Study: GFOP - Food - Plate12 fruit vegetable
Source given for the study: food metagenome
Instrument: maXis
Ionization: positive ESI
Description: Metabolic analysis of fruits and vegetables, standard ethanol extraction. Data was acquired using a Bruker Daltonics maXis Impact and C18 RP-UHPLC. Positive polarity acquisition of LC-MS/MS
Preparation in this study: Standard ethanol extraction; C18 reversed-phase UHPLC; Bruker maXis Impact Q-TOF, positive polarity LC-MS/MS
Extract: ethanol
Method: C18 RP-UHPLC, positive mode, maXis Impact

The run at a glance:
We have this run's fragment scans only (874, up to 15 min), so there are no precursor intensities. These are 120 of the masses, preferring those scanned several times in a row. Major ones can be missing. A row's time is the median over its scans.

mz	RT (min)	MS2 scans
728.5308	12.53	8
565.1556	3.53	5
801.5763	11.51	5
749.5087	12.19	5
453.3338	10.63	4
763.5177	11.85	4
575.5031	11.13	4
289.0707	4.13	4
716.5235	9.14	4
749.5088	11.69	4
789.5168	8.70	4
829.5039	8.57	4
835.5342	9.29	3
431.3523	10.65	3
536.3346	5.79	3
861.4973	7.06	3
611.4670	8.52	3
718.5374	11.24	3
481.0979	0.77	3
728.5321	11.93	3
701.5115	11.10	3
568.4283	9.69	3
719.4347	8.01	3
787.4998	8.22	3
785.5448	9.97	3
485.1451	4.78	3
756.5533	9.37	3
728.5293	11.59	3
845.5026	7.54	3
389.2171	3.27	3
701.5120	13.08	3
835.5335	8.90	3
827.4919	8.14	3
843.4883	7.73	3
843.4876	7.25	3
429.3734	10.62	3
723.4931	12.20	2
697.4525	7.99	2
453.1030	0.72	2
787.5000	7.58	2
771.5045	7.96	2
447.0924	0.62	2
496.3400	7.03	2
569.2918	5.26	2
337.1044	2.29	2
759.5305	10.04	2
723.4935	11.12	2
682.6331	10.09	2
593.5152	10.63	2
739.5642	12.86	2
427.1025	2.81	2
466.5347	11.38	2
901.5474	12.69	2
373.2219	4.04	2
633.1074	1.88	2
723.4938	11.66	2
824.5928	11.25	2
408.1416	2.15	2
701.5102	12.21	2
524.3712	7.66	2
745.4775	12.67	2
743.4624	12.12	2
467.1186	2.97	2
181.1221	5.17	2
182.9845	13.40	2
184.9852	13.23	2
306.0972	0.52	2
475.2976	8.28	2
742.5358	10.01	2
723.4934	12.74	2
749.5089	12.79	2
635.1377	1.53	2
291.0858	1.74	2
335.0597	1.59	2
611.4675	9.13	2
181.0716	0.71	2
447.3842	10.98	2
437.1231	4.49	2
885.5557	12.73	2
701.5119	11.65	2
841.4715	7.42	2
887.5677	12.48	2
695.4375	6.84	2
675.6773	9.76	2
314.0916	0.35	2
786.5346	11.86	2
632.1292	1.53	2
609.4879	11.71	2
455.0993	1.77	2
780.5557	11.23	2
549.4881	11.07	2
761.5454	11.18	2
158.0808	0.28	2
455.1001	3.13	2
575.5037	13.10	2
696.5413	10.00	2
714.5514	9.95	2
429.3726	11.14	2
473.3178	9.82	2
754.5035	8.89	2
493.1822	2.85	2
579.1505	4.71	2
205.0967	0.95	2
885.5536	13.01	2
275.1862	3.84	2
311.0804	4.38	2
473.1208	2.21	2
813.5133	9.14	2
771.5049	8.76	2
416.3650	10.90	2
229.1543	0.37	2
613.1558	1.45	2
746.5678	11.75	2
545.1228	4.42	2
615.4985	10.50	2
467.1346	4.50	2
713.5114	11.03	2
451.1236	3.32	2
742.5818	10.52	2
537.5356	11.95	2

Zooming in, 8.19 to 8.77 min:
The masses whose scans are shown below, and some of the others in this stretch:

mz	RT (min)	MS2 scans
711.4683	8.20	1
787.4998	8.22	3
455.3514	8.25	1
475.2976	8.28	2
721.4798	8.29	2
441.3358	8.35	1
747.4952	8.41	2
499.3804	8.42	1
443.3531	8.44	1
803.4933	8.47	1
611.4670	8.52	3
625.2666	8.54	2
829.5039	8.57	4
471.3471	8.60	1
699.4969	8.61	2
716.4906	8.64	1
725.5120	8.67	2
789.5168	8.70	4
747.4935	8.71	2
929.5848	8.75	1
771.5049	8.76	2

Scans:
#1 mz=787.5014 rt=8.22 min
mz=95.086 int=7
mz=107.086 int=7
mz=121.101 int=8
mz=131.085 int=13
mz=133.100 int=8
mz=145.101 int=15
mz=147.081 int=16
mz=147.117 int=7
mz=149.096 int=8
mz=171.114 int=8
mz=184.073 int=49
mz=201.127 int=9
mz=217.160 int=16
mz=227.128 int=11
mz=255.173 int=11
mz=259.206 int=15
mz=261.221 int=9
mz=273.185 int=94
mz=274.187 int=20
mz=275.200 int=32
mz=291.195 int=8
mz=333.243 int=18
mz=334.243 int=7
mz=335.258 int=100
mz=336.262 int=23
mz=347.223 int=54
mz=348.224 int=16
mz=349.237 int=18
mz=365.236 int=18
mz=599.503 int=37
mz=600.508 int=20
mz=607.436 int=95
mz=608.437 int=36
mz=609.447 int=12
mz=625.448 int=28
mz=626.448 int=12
Mass differences fit C6H10O5 to 625.448, C6H12O6 to 607.436. By mass alone: 149.096 C10H13O+, 147.117 C11H15+, 145.101 C11H13+, 131.085 C10H11+, 121.101 C9H13+, 107.086 C8H11+, 95.086 C7H11+.

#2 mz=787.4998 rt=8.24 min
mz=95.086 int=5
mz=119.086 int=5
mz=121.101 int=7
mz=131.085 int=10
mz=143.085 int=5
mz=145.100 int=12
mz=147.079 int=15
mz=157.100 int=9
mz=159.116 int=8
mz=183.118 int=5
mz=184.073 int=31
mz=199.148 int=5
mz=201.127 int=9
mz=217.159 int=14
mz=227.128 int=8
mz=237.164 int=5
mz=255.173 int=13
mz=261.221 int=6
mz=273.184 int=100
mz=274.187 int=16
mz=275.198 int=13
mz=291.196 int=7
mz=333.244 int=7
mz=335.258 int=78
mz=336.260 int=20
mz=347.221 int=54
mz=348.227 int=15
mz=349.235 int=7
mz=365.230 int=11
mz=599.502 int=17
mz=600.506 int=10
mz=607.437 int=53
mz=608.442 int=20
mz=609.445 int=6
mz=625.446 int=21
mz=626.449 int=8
Mass differences fit C6H10O5 to 625.446, C6H12O6 to 607.437. By mass alone: 159.116 C12H15+, 157.100 C12H13+, 145.100 C11H13+, 131.085 C10H11+, 121.101 C9H13+, 119.086 C9H11+.

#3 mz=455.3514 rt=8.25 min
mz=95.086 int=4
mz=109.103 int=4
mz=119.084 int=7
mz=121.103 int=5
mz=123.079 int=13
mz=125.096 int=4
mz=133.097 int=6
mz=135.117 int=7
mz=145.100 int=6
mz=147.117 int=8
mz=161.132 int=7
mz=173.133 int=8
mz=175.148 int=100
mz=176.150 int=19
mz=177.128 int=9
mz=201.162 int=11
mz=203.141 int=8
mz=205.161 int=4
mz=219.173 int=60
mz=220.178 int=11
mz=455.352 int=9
Best ion formula, uncertain: C30H47O3+. This spectrum alone may not be enough to confirm it.

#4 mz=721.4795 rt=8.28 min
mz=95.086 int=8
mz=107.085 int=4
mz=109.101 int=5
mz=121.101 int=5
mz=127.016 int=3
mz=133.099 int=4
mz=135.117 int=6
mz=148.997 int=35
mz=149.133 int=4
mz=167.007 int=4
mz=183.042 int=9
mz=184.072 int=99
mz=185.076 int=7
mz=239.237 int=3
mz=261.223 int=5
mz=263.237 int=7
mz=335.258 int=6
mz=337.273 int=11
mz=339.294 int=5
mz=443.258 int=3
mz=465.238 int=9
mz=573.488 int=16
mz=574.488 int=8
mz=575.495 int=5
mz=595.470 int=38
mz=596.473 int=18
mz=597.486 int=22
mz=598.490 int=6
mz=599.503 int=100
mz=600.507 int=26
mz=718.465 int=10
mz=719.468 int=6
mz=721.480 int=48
By mass alone: 135.117 C10H15+, 121.101 C9H13+.

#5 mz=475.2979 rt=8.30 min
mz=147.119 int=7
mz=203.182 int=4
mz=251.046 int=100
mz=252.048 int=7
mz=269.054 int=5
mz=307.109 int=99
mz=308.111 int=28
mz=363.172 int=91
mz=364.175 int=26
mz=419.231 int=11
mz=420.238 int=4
Ion C28H44O4P+, likely [M+H]+ of C28H43O4P; structure open. Likely class: Organic phosphoric acids and derivatives.
Assigned peaks:
- 251.046 C12H12O4P+
- 307.109 C16H20O4P+
- 363.172 C20H28O4P+

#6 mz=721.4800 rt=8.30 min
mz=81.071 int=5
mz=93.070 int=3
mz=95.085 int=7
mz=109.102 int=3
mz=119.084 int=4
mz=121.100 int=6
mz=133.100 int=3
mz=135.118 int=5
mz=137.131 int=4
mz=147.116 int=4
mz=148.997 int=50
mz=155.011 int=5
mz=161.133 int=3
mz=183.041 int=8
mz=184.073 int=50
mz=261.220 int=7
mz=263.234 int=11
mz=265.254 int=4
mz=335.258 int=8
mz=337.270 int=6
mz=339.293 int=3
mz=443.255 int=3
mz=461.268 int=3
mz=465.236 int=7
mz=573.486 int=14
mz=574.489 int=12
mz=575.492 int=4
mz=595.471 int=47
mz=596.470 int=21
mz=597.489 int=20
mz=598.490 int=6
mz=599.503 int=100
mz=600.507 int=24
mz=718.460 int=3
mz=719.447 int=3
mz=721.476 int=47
By mass alone: 121.100 C9H13+, 95.085 C7H11+.

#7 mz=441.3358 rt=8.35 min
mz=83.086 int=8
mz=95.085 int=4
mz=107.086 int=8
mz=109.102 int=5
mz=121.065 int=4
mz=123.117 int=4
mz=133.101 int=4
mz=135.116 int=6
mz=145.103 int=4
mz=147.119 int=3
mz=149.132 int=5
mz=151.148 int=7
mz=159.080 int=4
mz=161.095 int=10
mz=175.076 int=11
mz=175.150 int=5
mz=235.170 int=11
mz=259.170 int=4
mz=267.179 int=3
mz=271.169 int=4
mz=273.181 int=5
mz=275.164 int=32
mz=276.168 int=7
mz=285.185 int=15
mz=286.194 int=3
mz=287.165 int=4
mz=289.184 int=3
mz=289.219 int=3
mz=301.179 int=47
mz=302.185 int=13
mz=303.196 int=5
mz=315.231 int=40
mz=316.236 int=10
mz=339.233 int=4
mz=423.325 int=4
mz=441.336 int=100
Best ion formula, uncertain: C29H45O3+.
Assigned peaks:
- 83.086 C6H11+
- 95.085 C7H11+
- 107.086 C8H11+
- 121.065 C8H9O+
- 123.117 C9H15+
- 133.101 C10H13+
- 135.116 C10H15+
- 149.132 C11H17+
- 151.148 C11H19+
- 159.080 C11H11O+
- 161.095 C11H13O+
- 175.076 C11H11O2+
- 235.170 C15H23O2+
- 271.169 C18H23O2+
- 275.164 C17H23O3+
- 285.185 C19H25O2+
- 301.179 C19H25O3+
- 303.196 C19H27O3+
- 315.231 C21H31O2+
- 423.325 C29H43O2+ (loss of H2O)
- 441.336 C29H45O3+ (precursor)

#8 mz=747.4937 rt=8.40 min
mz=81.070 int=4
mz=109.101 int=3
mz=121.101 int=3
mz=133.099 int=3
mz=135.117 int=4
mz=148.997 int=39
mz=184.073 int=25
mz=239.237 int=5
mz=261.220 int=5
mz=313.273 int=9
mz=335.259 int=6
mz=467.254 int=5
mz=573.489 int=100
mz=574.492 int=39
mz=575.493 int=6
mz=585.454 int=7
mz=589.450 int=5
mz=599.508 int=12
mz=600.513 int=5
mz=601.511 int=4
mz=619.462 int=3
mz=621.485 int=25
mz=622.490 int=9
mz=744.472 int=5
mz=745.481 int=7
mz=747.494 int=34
[M+Na]+ of C41H73O8P; probably CCCCCC=CCC=CCCCCCCCC(=O)OCC(COP(=O)(O)OCC)OC(=O)CCCCCCCC=CCC=CCCCCC or a near isomer. Likely class: Glycerophospholipids.
Ranked candidates for C41H73O8P [M+Na]+:
- CCCCCC=CCC=CCCCCCCCC(=O)OCC(COP(=O)(O)OCC)OC(=O)CCCCCCCC=CCC=CCCCCC 26%
- CCCCCC=CCC=CCC=CCC=CCCCC(=O)OC(COC(=O)CCCCCCCCCCCCCCC)COP(=O)(O)OCC 12%
- CCC=CCC=CCC=CCC=CCCC(=O)OC(COC(=O)CCCCCCCCCCCCCCCCCCC)COP(=O)(O)OCC 6%
- not listed 56%
Assigned peaks:
- 135.117 C10H15+
- 148.997 C2H7NaO4P+
- 239.237 C16H31O+
- 261.220 C18H29O+
- 313.273 C19H37O3+
- 573.489 C37H65O4+
- 747.494 C41H73NaO8P+ (precursor)

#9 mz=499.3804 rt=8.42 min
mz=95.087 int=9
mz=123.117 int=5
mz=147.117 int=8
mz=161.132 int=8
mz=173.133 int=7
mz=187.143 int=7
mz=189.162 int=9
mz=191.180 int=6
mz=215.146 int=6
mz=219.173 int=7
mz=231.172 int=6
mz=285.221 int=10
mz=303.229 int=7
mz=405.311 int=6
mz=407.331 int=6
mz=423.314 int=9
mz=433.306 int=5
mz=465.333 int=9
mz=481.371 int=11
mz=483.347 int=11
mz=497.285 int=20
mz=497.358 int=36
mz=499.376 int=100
By mass alone: 161.132 C12H17+, 147.117 C11H15+.

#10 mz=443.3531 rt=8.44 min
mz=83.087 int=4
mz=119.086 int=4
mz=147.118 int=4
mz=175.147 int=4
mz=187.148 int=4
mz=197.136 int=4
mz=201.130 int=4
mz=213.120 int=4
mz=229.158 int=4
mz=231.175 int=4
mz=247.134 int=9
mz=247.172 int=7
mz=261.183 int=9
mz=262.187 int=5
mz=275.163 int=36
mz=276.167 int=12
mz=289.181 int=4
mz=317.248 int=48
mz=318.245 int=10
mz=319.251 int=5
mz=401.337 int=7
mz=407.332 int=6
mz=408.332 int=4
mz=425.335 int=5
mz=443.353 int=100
Mass differences fit 2 H2O to 407.332. By mass alone: 119.086 C9H11+. Candidate ion formulas, none certain: C29H47O3+ 0.20.

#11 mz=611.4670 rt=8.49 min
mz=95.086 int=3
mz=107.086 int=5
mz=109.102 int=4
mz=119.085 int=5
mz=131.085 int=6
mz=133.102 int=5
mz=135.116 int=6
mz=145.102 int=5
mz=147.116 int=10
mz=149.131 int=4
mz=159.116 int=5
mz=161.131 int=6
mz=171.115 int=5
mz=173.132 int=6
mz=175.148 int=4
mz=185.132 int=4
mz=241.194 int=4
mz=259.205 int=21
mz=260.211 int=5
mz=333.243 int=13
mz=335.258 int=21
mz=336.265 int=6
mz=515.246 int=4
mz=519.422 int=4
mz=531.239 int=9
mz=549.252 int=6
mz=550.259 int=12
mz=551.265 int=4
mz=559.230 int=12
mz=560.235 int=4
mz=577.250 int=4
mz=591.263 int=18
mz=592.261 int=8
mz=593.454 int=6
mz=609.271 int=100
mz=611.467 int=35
Best ion formula, uncertain: C39H63O5+. Some main peaks are unassigned, so the spectrum may be mixed.

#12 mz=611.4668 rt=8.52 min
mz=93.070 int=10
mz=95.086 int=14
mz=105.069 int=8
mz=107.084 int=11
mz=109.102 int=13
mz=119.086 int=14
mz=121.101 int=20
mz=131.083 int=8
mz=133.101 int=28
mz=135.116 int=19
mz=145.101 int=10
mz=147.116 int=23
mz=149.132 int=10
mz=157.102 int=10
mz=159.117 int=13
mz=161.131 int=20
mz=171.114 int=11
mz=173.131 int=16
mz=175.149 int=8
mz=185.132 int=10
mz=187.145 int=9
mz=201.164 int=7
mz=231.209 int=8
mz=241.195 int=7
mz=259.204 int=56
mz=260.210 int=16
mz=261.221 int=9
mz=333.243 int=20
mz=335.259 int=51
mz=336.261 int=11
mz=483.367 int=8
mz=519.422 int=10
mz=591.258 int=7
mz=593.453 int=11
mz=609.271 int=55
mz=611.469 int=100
Ion C39H63O5+, likely [M+H]+ of C39H62O5; structure open. Likely class: Glycerolipids.
Assigned peaks:
- 93.070 C7H9+
- 95.086 C7H11+
- 105.069 C8H9+
- 119.086 C9H11+
- 121.101 C9H13+
- 133.101 C10H13+
- 135.116 C10H15+
- 145.101 C11H13+
- 147.116 C11H15+
- 149.132 C11H17+
- 159.117 C12H15+
- 173.131 C13H17+
- 175.149 C13H19+
- 185.132 C14H17+
- 241.195 C18H25+
- 259.204 C18H27O+
- 261.221 C18H29O+
- 333.243 C21H33O3+
- 335.259 C21H35O3+
- 593.453 C39H61O4+ (loss of H2O)
- 611.469 C39H63O5+ (precursor)

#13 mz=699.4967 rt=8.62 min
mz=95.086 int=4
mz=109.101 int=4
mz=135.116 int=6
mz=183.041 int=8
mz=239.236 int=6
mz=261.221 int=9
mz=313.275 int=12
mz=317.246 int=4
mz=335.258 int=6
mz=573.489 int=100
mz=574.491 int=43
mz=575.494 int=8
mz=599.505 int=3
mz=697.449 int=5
Ion C39H72O8P+, likely [M+H]+ of C39H71O8P; structure open. Likely class: Glycerophospholipids.
Assigned peaks:
- 135.116 C10H15+
- 183.041 C5H12O5P+
- 239.236 C16H31O+
- 261.221 C18H29O+
- 313.275 C19H37O3+
- 335.258 C21H35O3+
- 573.489 C37H65O4+

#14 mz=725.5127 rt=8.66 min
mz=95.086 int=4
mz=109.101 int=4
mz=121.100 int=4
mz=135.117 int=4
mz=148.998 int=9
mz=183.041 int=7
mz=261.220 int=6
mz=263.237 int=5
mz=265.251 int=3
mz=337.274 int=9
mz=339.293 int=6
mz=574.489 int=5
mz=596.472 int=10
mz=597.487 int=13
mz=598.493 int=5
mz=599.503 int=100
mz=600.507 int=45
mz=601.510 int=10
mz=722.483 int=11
Ion C41H74O8P+, likely [M+H]+ of C41H73O8P; structure open.
Assigned peaks:
- 109.101 C8H13+
- 183.041 C5H12O5P+
- 261.220 C18H29O+
- 263.237 C18H31O+
- 337.274 C21H37O3+
- 597.487 C39H65O4+
- 599.503 C39H67O4+

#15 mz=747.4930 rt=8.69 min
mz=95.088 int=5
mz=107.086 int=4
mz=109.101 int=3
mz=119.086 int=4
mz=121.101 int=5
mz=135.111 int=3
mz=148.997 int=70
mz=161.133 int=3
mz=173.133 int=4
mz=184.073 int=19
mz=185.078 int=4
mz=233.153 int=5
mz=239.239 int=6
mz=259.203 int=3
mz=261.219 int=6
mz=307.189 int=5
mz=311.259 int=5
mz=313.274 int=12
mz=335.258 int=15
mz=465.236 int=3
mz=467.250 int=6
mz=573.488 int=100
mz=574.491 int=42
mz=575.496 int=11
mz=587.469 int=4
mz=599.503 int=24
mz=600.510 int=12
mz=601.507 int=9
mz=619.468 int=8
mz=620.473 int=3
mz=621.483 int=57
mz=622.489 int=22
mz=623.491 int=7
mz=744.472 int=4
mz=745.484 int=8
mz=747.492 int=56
CCCCCC=CCC=CCCCCCCCC(=O)OCC(COP(=O)(O)OCC)OC(=O)CCCCCCCC=CCC=CCCCCC or a close isomer (C41H73O8P, [M+Na]+). Likely class: Glycerophospholipids.
Ranked candidates for C41H73O8P [M+Na]+:
- CCCCCC=CCC=CCCCCCCCC(=O)OCC(COP(=O)(O)OCC)OC(=O)CCCCCCCC=CCC=CCCCCC 26%
- CCCCCC=CCC=CCC=CCC=CCCCC(=O)OC(COC(=O)CCCCCCCCCCCCCCC)COP(=O)(O)OCC 12%
- CCC=CCC=CCC=CCC=CCCC(=O)OC(COC(=O)CCCCCCCCCCCCCCCCCCC)COP(=O)(O)OCC 6%
- not listed 56%
Assigned peaks:
- 107.086 C8H11+
- 121.101 C9H13+
- 148.997 C2H7NaO4P+
- 173.133 C13H17+
- 233.153 C15H21O2+
- 261.219 C16H30NaO+
- 307.189 C18H27O4+
- 311.259 C19H35O3+
- 313.274 C19H37O3+
- 335.258 C21H35O3+
- 573.488 C37H65O4+
- 747.492 C41H73NaO8P+ (precursor)

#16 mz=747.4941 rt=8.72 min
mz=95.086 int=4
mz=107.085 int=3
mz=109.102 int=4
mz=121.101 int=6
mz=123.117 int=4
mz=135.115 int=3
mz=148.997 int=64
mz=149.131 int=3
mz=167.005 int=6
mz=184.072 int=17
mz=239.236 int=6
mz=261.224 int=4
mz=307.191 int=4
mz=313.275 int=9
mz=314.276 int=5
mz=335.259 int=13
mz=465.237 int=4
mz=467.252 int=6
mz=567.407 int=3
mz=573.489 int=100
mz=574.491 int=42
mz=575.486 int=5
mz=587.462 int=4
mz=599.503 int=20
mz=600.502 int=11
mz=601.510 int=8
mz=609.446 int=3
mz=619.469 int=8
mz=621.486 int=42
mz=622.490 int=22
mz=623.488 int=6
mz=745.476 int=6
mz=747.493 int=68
[M+Na]+ of C41H73O8P; probably CCCCCC=CCC=CCCCCCCCC(=O)OCC(COP(=O)(O)OCC)OC(=O)CCCCCCCC=CCC=CCCCCC or a near isomer. Likely class: Glycerophospholipids.
Ranked candidates for C41H73O8P [M+Na]+:
- CCCCCC=CCC=CCCCCCCCC(=O)OCC(COP(=O)(O)OCC)OC(=O)CCCCCCCC=CCC=CCCCCC 26%
- CCCCCC=CCC=CCC=CCC=CCCCC(=O)OC(COC(=O)CCCCCCCCCCCCCCC)COP(=O)(O)OCC 12%
- CCC=CCC=CCC=CCC=CCCC(=O)OC(COC(=O)CCCCCCCCCCCCCCCCCCC)COP(=O)(O)OCC 6%
- not listed 56%
Assigned peaks:
- 121.101 C9H13+
- 148.997 C2H7NaO4P+
- 239.236 C16H31O+
- 335.259 C21H35O3+
- 573.489 C37H65O4+
- 587.462 C35H64NaO5+
- 599.503 C39H67O4+
- 747.493 C41H73NaO8P+ (precursor)

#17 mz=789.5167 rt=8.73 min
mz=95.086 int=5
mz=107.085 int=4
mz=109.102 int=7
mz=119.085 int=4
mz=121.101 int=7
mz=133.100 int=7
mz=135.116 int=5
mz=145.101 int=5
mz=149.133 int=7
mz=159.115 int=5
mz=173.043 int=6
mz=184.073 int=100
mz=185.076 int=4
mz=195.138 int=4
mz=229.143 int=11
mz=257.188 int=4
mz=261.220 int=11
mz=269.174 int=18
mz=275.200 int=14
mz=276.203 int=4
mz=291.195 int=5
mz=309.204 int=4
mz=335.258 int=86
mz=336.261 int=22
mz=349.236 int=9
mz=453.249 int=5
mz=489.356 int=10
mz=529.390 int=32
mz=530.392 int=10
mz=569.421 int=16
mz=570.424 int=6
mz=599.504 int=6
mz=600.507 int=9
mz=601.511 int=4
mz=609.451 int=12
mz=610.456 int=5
Mass differences fit C6H12O6 to 609.451. By mass alone: 121.101 C9H13+.

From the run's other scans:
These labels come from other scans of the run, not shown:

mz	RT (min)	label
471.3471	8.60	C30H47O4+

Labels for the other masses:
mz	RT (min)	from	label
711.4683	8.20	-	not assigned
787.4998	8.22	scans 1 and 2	not assigned
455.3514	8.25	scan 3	tentatively C30H47O3+
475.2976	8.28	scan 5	probably C28H43O4P [M+H]+
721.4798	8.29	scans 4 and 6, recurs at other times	not assigned (perhaps background, or a peak's tail)
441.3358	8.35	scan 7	tentatively C29H45O3+
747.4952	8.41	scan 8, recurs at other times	likely CCCCCC=CCC=CCCCCCCCC(=O)OCC(COP(=O)(O)OCC)OC(=O)CCCCCCCC=CCC=CCCCCC or an isomer, C41H73O8P [M+Na]+ (perhaps background, or a peak's tail)
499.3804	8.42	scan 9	not assigned
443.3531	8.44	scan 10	not assigned
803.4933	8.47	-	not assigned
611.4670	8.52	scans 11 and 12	probably C39H62O5 [M+H]+
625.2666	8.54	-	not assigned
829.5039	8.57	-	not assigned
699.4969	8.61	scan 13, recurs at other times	probably C39H71O8P [M+H]+ (perhaps background, or a peak's tail)
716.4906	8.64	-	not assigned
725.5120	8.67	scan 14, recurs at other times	probably C41H73O8P [M+H]+ (perhaps background, or a peak's tail)
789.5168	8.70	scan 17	not assigned
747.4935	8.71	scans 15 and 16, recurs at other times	CCCCCC=CCC=CCCCCCCCC(=O)OCC(COP(=O)(O)OCC)OC(=O)CCCCCCCC=CCC=CCCCCC or an isomer, C41H73O8P [M+Na]+ (perhaps background, or a peak's tail)
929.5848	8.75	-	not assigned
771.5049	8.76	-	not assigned